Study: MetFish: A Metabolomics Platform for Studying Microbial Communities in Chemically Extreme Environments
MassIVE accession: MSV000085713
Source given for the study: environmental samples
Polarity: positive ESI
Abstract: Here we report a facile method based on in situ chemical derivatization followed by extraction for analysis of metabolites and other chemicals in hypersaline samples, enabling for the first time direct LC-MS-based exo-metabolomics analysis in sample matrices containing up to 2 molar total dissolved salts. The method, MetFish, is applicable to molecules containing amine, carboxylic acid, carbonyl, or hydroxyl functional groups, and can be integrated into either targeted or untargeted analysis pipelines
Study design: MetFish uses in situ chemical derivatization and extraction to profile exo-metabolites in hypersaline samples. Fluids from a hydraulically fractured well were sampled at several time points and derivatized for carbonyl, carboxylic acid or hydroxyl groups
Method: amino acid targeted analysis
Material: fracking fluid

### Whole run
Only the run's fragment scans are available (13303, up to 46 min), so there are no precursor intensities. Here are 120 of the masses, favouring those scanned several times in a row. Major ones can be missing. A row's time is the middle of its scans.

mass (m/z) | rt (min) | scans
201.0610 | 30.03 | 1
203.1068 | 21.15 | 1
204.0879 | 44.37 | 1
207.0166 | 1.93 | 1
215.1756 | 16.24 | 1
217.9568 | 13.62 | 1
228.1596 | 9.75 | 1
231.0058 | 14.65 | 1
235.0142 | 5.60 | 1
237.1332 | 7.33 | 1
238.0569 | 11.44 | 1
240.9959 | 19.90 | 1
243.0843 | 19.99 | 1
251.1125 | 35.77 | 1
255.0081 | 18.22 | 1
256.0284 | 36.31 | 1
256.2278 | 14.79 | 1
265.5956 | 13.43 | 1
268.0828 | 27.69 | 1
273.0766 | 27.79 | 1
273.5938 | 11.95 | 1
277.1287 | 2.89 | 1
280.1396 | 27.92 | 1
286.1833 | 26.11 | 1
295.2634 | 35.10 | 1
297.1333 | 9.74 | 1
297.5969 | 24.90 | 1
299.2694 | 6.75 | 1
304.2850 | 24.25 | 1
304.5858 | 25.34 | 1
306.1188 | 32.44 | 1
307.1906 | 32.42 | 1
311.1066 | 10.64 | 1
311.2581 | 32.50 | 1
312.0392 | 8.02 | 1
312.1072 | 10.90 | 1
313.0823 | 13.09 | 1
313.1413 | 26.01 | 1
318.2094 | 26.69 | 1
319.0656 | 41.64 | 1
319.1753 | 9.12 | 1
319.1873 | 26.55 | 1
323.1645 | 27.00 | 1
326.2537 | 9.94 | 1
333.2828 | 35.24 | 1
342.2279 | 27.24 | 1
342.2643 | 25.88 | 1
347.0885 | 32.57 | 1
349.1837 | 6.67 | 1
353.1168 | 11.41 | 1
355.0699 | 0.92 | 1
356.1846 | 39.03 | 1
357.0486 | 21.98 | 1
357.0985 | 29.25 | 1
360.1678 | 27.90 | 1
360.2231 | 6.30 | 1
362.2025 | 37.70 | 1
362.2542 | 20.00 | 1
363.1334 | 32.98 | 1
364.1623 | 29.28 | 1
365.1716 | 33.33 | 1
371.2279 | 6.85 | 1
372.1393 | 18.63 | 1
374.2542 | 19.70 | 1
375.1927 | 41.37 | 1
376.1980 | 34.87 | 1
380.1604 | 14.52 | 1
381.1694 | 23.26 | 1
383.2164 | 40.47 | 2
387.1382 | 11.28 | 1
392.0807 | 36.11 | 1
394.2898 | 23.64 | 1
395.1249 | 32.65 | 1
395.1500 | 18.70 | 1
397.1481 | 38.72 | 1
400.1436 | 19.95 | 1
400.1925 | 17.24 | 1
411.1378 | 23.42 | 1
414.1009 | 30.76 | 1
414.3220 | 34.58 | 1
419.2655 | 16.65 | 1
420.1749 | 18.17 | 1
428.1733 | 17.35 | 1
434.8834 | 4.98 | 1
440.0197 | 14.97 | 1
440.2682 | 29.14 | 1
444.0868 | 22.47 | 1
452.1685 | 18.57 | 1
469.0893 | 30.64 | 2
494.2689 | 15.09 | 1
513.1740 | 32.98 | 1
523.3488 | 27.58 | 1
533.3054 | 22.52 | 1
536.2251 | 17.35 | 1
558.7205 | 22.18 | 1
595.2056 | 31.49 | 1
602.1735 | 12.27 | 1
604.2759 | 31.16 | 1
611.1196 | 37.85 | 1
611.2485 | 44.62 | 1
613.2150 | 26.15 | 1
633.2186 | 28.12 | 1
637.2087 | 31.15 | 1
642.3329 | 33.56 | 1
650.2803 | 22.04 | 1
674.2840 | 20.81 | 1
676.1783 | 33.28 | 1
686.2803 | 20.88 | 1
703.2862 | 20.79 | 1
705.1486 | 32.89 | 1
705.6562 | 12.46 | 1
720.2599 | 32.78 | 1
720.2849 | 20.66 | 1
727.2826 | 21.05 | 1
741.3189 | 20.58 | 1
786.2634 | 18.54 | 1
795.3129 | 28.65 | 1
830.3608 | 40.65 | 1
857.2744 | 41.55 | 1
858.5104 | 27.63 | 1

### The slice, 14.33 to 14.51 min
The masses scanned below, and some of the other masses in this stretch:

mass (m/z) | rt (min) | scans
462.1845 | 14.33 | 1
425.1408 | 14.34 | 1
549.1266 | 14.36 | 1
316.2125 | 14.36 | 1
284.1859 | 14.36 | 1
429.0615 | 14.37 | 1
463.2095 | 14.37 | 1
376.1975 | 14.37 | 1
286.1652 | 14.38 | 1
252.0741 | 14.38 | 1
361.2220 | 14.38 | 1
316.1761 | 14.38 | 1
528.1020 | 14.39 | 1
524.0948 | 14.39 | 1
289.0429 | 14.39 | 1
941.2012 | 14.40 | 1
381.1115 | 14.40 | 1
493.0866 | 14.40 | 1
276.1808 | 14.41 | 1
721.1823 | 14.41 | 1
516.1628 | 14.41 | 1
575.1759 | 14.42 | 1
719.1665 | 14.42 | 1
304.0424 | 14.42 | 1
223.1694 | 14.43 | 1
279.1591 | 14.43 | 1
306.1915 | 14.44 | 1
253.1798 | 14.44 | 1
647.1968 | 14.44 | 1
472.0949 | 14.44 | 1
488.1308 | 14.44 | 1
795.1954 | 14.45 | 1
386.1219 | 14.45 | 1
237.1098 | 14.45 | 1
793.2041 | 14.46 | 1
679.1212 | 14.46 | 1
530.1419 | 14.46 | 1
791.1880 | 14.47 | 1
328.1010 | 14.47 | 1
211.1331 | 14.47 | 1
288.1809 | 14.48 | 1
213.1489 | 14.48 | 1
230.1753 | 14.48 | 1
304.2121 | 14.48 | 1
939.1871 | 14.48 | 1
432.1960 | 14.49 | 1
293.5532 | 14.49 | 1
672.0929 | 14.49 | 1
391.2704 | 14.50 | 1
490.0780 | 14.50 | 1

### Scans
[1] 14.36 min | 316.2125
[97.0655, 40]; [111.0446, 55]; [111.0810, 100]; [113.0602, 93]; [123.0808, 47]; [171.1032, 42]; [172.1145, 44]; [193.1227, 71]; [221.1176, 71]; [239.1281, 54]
Best ion formula, uncertain: C16H30NO5+. (p = 0.82).
Peak formulas, by exact mass:
239.1281 C13H19O4+
221.1176 C13H17O3+
123.0808 C8H11O+ (C8H19NO4 lost)
113.0602 C6H9O2+
111.0810 C7H11O+
111.0446 C6H7O2+
97.0655 C6H9O+

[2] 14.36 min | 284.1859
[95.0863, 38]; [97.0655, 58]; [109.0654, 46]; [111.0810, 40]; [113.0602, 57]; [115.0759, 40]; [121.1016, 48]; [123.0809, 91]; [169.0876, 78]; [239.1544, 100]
The ion is C15H26NO4+. (p = 1.00).
Peak formulas, by exact mass:
169.0876 C9H13O3+ (C6H13NO lost)
123.0809 C8H11O+ (C7H15NO3 lost)
121.1016 C9H13+ (C6H13NO4 lost)
115.0759 C6H11O2+ (C9H15NO2 lost)
113.0602 C6H9O2+ (C9H17NO2 lost)
111.0810 C7H11O+ (C8H15NO3 lost)
109.0654 C7H9O+ (C8H17NO3 lost)
97.0655 C6H9O+ (C9H17NO3 lost)
95.0863 C7H11+ (C8H15NO4 lost)

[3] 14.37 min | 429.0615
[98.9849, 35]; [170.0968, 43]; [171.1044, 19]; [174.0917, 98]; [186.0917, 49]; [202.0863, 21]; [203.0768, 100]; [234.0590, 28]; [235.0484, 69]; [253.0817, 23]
No confident match or formula.

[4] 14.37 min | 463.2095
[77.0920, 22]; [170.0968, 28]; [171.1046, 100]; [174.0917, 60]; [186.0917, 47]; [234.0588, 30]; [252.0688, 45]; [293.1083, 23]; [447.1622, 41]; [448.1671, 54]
Unknown.

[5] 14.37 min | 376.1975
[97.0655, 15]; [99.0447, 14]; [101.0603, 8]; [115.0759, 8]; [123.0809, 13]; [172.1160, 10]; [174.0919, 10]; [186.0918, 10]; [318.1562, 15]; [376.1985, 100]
Formula only (level 4): ion C17H30NO8+; adduct uncertain.
Peak formulas, by exact mass:
376.1985 C17H30NO8+ (precursor)
318.1562 C14H24NO7+ (C3H6O lost)
186.0918 C12H12NO+
123.0809 C8H11O+
115.0759 C6H11O2+
101.0603 C5H9O2+
99.0447 C5H7O2+
97.0655 C6H9O+

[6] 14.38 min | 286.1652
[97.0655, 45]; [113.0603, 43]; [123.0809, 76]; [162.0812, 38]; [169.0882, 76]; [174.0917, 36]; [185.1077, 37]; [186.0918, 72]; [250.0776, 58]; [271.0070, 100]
By mass alone: 123.0809 C8H11O+, 113.0603 C6H9O2+, 97.0655 C6H9O+.

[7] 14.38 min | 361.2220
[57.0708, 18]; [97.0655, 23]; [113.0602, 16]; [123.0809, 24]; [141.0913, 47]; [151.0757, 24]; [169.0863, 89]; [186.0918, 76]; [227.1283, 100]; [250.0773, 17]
Best ion formula, uncertain: C18H33O7+. (p = 0.53).
Peak formulas, by exact mass:
227.1283 C12H19O4+ (C6H14O3 lost)
169.0863 C9H13O3+ (C9H20O4 lost)
151.0757 C9H11O2+
141.0913 C8H13O2+
123.0809 C8H11O+
113.0602 C6H9O2+
97.0655 C6H9O+
57.0708 C4H9+

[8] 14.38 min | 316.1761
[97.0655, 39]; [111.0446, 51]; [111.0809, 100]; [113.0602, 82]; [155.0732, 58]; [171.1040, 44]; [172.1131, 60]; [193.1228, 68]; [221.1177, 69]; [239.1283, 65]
The ion is C15H26NO6+. (p = 1.00).
Peak formulas, by exact mass:
239.1283 C13H19O4+ (C2H7NO2 lost)
221.1177 C13H17O3+
193.1228 C12H17O2+ (C3H9NO4 lost)
172.1131 C12H14N+
155.0732 C11H9N+•
113.0602 C6H9O2+
111.0809 C7H11O+
111.0446 C6H7O2+
97.0655 C6H9O+

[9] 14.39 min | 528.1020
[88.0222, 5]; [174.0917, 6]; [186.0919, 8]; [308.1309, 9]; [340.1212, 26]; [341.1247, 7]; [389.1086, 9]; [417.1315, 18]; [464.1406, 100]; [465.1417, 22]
Ranked ion formulas (unconfirmed): C16H27NNaO15S+ 0.09.

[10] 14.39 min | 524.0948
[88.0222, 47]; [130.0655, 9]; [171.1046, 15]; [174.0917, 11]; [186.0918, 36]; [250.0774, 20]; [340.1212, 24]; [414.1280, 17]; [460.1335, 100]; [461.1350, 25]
By mass alone: 130.0655 C9H8N+. Ranked ion formulas (unconfirmed): C25H22N3O6S2+ 0.11.

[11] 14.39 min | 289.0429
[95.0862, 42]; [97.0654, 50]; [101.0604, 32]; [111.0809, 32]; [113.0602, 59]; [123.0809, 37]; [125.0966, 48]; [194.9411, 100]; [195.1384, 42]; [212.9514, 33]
Unknown.

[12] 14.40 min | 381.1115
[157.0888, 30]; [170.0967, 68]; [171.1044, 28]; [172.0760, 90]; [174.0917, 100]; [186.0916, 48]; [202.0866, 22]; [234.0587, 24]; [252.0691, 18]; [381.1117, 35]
[M+H]+ of C17H20N2O6S; best candidate, uncertain: CN(C)c1cccc2c(S(=O)(=O)NC(CCC(=O)O)C(=O)O)cccc12. (p = 0.54). Class: Carboxylic acids and derivatives.
Structure candidates for C17H20N2O6S [M+H]+, most likely first:
54% CN(C)c1cccc2c(S(=O)(=O)NC(CCC(=O)O)C(=O)O)cccc12
46% something else
Peak formulas, by exact mass:
381.1117 C17H21N2O6S+ (precursor)
252.0691 C12H14NO3S+ (C5H7NO3 lost)
234.0587 C12H12NO2S+ (C5H9NO4 lost)
202.0866 C12H12NO2+ (C5H9NO4S lost)
186.0916 C12H12NO+ (C5H9NO5S lost)
172.0760 C11H10NO+
157.0888 C11H11N+•

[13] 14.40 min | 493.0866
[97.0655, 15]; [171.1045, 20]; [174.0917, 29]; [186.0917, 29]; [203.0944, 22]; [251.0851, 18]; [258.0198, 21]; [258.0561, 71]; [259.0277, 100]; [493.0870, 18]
By mass alone: 97.0655 C6H9O+.

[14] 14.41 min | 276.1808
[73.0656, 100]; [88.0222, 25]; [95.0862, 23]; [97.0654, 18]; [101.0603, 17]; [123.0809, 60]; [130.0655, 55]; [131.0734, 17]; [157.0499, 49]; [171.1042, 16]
Best ion formula, uncertain: C13H26NO5+. (p = 0.57).
Peak formulas, by exact mass:
123.0809 C8H11O+
101.0603 C5H9O2+ (C8H17NO3 lost)
97.0654 C6H9O+ (C7H17NO4 lost)
95.0862 C7H11+ (C6H15NO5 lost)
73.0656 C4H9O+

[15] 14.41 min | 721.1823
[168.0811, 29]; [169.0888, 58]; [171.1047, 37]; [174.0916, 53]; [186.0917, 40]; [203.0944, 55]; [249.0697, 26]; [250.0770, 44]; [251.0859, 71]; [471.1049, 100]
Unknown.

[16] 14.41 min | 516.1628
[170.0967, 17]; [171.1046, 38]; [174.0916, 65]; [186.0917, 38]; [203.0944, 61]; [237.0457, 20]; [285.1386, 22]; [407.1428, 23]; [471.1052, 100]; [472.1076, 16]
Losses from the precursor: C2H7N to 471.1052. Ranked ion formulas (unconfirmed): C25H30N3O5S2+ 0.22.

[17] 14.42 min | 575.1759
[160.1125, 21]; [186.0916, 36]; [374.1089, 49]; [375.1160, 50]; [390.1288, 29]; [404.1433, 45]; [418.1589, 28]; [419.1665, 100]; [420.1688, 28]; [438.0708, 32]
By mass alone: 160.1125 C11H14N+.

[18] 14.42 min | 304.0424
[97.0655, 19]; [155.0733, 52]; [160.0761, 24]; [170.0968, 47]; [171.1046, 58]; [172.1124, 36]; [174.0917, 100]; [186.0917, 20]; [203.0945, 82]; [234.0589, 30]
By mass alone: 97.0655 C6H9O+.

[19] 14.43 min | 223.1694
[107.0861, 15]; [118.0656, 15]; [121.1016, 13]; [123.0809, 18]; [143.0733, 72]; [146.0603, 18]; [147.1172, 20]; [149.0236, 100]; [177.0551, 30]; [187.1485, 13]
Best ion formula, uncertain: C14H23O2+. The call may need more than this one scan. Some main peaks are unassigned, so the spectrum may be mixed.

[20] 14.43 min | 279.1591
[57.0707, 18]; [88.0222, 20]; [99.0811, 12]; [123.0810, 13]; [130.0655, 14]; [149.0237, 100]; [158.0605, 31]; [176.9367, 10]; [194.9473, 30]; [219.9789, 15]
C16H23O4+; most likely C16H22O4 as [M+H]+. No structure assigned. (p = 0.76). Class: Benzene and substituted derivatives.
Structure candidates for C16H22O4 [M+H]+, most likely first:
8% Diisobutyl phthalate, CC(C)COC(=O)c1ccccc1C(=O)OCC(C)C
5% Dibutyl phthalate, CCCCOC(=O)c1ccccc1C(=O)OCCCC
5% Octyl hydrogen phthalate, CCCCCCCCOC(=O)c1ccccc1C(=O)O
82% something else
Peak formulas, by exact mass:
149.0237 C8H5O3+ (C8H18O lost)
123.0810 C8H11O+ (C8H12O3 lost)
99.0811 C6H11O+ (C10H12O3 lost)
57.0707 C4H9+

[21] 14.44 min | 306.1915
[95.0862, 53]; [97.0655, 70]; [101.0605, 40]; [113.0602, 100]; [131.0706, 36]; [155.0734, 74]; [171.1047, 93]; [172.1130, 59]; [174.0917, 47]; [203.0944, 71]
Best ion formula, uncertain: C14H28NO6+. (p = 0.76).
Peak formulas, by exact mass:
172.1130 C12H14N+
155.0734 C11H9N+•
131.0706 C6H11O3+ (C8H17NO3 lost)
113.0602 C6H9O2+ (C8H19NO4 lost)
101.0605 C5H9O2+
97.0655 C6H9O+
95.0862 C7H11+

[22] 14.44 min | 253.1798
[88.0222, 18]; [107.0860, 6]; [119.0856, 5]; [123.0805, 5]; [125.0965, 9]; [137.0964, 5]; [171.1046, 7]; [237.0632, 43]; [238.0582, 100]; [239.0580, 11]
C15H25O3+; most likely C15H24O3 as [M+H]+. No structure assigned.

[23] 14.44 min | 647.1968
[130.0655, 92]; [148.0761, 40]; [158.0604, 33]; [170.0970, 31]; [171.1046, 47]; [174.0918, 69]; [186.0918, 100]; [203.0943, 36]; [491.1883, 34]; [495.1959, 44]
By mass alone: 130.0655 C9H8N+.

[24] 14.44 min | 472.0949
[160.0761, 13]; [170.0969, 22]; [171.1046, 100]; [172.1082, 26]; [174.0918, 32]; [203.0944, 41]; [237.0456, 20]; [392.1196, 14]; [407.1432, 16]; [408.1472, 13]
Not annotated.

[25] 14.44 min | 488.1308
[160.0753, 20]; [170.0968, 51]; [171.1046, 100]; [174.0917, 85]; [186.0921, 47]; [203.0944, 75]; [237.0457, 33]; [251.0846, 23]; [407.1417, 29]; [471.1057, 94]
Losses from the precursor: NH3 to 471.1057.

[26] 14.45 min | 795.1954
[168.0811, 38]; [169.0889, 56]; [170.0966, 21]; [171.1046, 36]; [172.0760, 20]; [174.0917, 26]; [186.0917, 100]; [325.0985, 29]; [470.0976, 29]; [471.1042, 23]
No confident match or formula.

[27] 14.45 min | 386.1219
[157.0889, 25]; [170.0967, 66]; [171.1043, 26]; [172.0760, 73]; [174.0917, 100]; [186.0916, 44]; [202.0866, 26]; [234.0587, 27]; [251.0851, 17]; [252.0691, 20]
Unassigned.

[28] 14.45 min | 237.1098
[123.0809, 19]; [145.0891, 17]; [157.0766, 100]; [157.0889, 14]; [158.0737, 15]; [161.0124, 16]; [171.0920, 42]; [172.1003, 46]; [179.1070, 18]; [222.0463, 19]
The ion is C11H18NaO4+. This ion alone may not settle the call.

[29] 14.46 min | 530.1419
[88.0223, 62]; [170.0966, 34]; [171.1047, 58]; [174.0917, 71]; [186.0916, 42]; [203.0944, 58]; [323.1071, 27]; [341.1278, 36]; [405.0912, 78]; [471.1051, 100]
Best ion formula, uncertain: C25H28N3O6S2+. (p = 0.59).
Peak formulas, by exact mass:
471.1051 C23H23N2O5S2+ (C2H5NO lost)
405.0912 C22H17N2O4S+
203.0944 C12H13NO2+•
186.0916 C12H12NO+
88.0223 C3H6NS+

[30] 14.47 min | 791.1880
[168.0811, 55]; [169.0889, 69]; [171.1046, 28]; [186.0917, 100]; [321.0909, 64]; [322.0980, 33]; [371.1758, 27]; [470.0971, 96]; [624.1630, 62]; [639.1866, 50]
Unknown.

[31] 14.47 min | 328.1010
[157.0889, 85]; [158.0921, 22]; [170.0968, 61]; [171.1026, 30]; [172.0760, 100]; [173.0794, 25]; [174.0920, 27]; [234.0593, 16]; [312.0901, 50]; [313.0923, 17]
Ranked ion formulas (unconfirmed): C12H19NNaO8+ 0.32.

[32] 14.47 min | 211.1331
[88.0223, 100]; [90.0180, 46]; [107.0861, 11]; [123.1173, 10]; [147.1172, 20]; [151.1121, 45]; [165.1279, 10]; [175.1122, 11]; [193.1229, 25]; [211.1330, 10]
C12H19O3+; most likely C12H18O3 as [M+H]+. No structure assigned. Some main peaks are unassigned, so the spectrum may be mixed.

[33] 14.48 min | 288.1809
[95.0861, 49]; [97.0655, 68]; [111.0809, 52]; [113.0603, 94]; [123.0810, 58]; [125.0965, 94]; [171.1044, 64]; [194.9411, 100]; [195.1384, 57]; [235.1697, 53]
Best ion formula, uncertain: C14H26NO5+. (p = 0.78).
Structure candidates for C14H22O5 [M+NH4]+, most likely first:
10% CC(=O)OC1CCC2(C)OC(=O)CCC2OC1(C)C
4% CC(=O)OCC=C(C)C1OC(=O)C(C)(C)C(O)C1C
86% something else
Peak formulas, by exact mass:
195.1384 C12H19O2+ (C2H7NO3 lost)
125.0965 C8H13O+ (C6H13NO4 lost)
123.0810 C8H11O+ (C6H15NO4 lost)
113.0603 C6H9O2+ (C8H17NO3 lost)
111.0809 C7H11O+ (C7H15NO4 lost)
97.0655 C6H9O+ (C8H17NO4 lost)
95.0861 C7H11+ (C7H15NO5 lost)

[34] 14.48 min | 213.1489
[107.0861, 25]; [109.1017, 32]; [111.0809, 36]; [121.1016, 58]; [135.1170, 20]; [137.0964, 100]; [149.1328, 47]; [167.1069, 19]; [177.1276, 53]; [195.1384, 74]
The ion is C12H21O3+. (p = 1.00).
Peak formulas, by exact mass:
195.1384 C12H19O2+ (H2O lost)
177.1276 C12H17O+ (2 H2O lost)
167.1069 C10H15O2+ (C2H6O lost)
149.1328 C11H17+ (CH2O2 + H2O lost)
137.0964 C9H13O+ (C3H8O2 lost)
135.1170 C10H15+ (C2H6O3 lost)
121.1016 C9H13+ (C3H8O3 lost)
111.0809 C7H11O+ (C5H10O2 lost)
109.1017 C8H13+ (C4H8O3 lost)
107.0861 C8H11+ (C4H10O3 lost)

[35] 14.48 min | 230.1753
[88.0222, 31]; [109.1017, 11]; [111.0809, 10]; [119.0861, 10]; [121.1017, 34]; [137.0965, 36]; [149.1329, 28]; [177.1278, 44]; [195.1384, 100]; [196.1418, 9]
C12H24NO3+; most likely C12H20O3 as [M+NH4]+. No structure assigned. (p = 0.93). Class: Lactones.
Peak formulas, by exact mass:
195.1384 C12H19O2+ (H2O + NH3 lost)
177.1278 C12H17O+ (2 H2O + NH3 lost)
149.1329 C11H17+
137.0965 C9H13O+
121.1017 C9H13+
119.0861 C9H11+
111.0809 C7H11O+ (C5H13NO2 lost)
109.1017 C8H13+ (C4H11NO3 lost)

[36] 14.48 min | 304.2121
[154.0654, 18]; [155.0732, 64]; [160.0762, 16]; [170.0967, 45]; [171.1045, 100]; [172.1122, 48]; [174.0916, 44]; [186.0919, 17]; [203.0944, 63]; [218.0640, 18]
Unassigned.

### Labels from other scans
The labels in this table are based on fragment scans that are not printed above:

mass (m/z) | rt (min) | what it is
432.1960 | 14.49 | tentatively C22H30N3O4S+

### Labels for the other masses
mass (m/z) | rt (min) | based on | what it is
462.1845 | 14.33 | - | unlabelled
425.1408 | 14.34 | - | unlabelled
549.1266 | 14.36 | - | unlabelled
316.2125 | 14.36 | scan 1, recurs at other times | tentatively C16H30NO5+ (perhaps background, or a peak's tail)
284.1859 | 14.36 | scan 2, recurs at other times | C15H26NO4+ (perhaps background, or a peak's tail)
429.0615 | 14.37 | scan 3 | unlabelled
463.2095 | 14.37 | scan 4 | unlabelled
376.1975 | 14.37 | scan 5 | C17H30NO8+
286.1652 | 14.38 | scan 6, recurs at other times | unlabelled (perhaps background, or a peak's tail)
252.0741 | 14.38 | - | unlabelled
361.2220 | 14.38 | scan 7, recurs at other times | tentatively C18H33O7+ (perhaps background, or a peak's tail)
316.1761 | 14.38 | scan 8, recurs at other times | C15H26NO6+ (perhaps background, or a peak's tail)
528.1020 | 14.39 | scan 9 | unlabelled
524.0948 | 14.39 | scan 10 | unlabelled
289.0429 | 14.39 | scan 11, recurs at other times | unlabelled (perhaps background, or a peak's tail)
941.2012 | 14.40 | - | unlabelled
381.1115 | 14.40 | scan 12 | tentatively CN(C)c1cccc2c(S(=O)(=O)NC(CCC(=O)O)C(=O)O)cccc12, C17H20N2O6S [M+H]+
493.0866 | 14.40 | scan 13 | unlabelled
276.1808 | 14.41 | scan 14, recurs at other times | tentatively C13H26NO5+ (perhaps background, or a peak's tail)
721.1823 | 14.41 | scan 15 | unlabelled
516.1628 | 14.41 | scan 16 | unlabelled
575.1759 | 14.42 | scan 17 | unlabelled
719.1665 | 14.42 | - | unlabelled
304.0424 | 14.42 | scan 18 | unlabelled
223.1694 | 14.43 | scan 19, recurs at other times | tentatively C14H23O2+ (the spectrum may be mixed) (perhaps background, or a peak's tail)
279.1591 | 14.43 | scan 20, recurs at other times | probably C16H22O4 [M+H]+ (perhaps background, or a peak's tail)
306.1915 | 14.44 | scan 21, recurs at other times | tentatively C14H28NO6+ (perhaps background, or a peak's tail)
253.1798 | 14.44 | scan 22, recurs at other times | probably C15H24O3 [M+H]+ (perhaps background, or a peak's tail)
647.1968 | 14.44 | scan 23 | unlabelled
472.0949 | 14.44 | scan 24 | unlabelled
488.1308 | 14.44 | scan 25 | unlabelled
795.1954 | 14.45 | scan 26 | unlabelled
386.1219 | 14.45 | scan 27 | unlabelled
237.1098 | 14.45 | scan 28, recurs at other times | probably C11H18NaO4+ (perhaps background, or a peak's tail)
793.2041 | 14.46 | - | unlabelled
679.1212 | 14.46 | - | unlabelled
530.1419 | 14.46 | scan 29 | tentatively C25H28N3O6S2+
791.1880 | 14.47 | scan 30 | unlabelled
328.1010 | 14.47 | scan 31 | unlabelled
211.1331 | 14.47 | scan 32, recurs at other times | probably C12H18O3 [M+H]+ (the spectrum may be mixed) (perhaps background, or a peak's tail)
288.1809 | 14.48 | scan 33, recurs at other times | tentatively C14H26NO5+ (perhaps background, or a peak's tail)
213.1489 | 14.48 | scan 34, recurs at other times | C12H21O3+ (perhaps background, or a peak's tail)
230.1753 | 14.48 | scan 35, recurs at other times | probably C12H20O3 [M+NH4]+ (perhaps background, or a peak's tail)
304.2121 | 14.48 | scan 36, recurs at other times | unlabelled (perhaps background, or a peak's tail)
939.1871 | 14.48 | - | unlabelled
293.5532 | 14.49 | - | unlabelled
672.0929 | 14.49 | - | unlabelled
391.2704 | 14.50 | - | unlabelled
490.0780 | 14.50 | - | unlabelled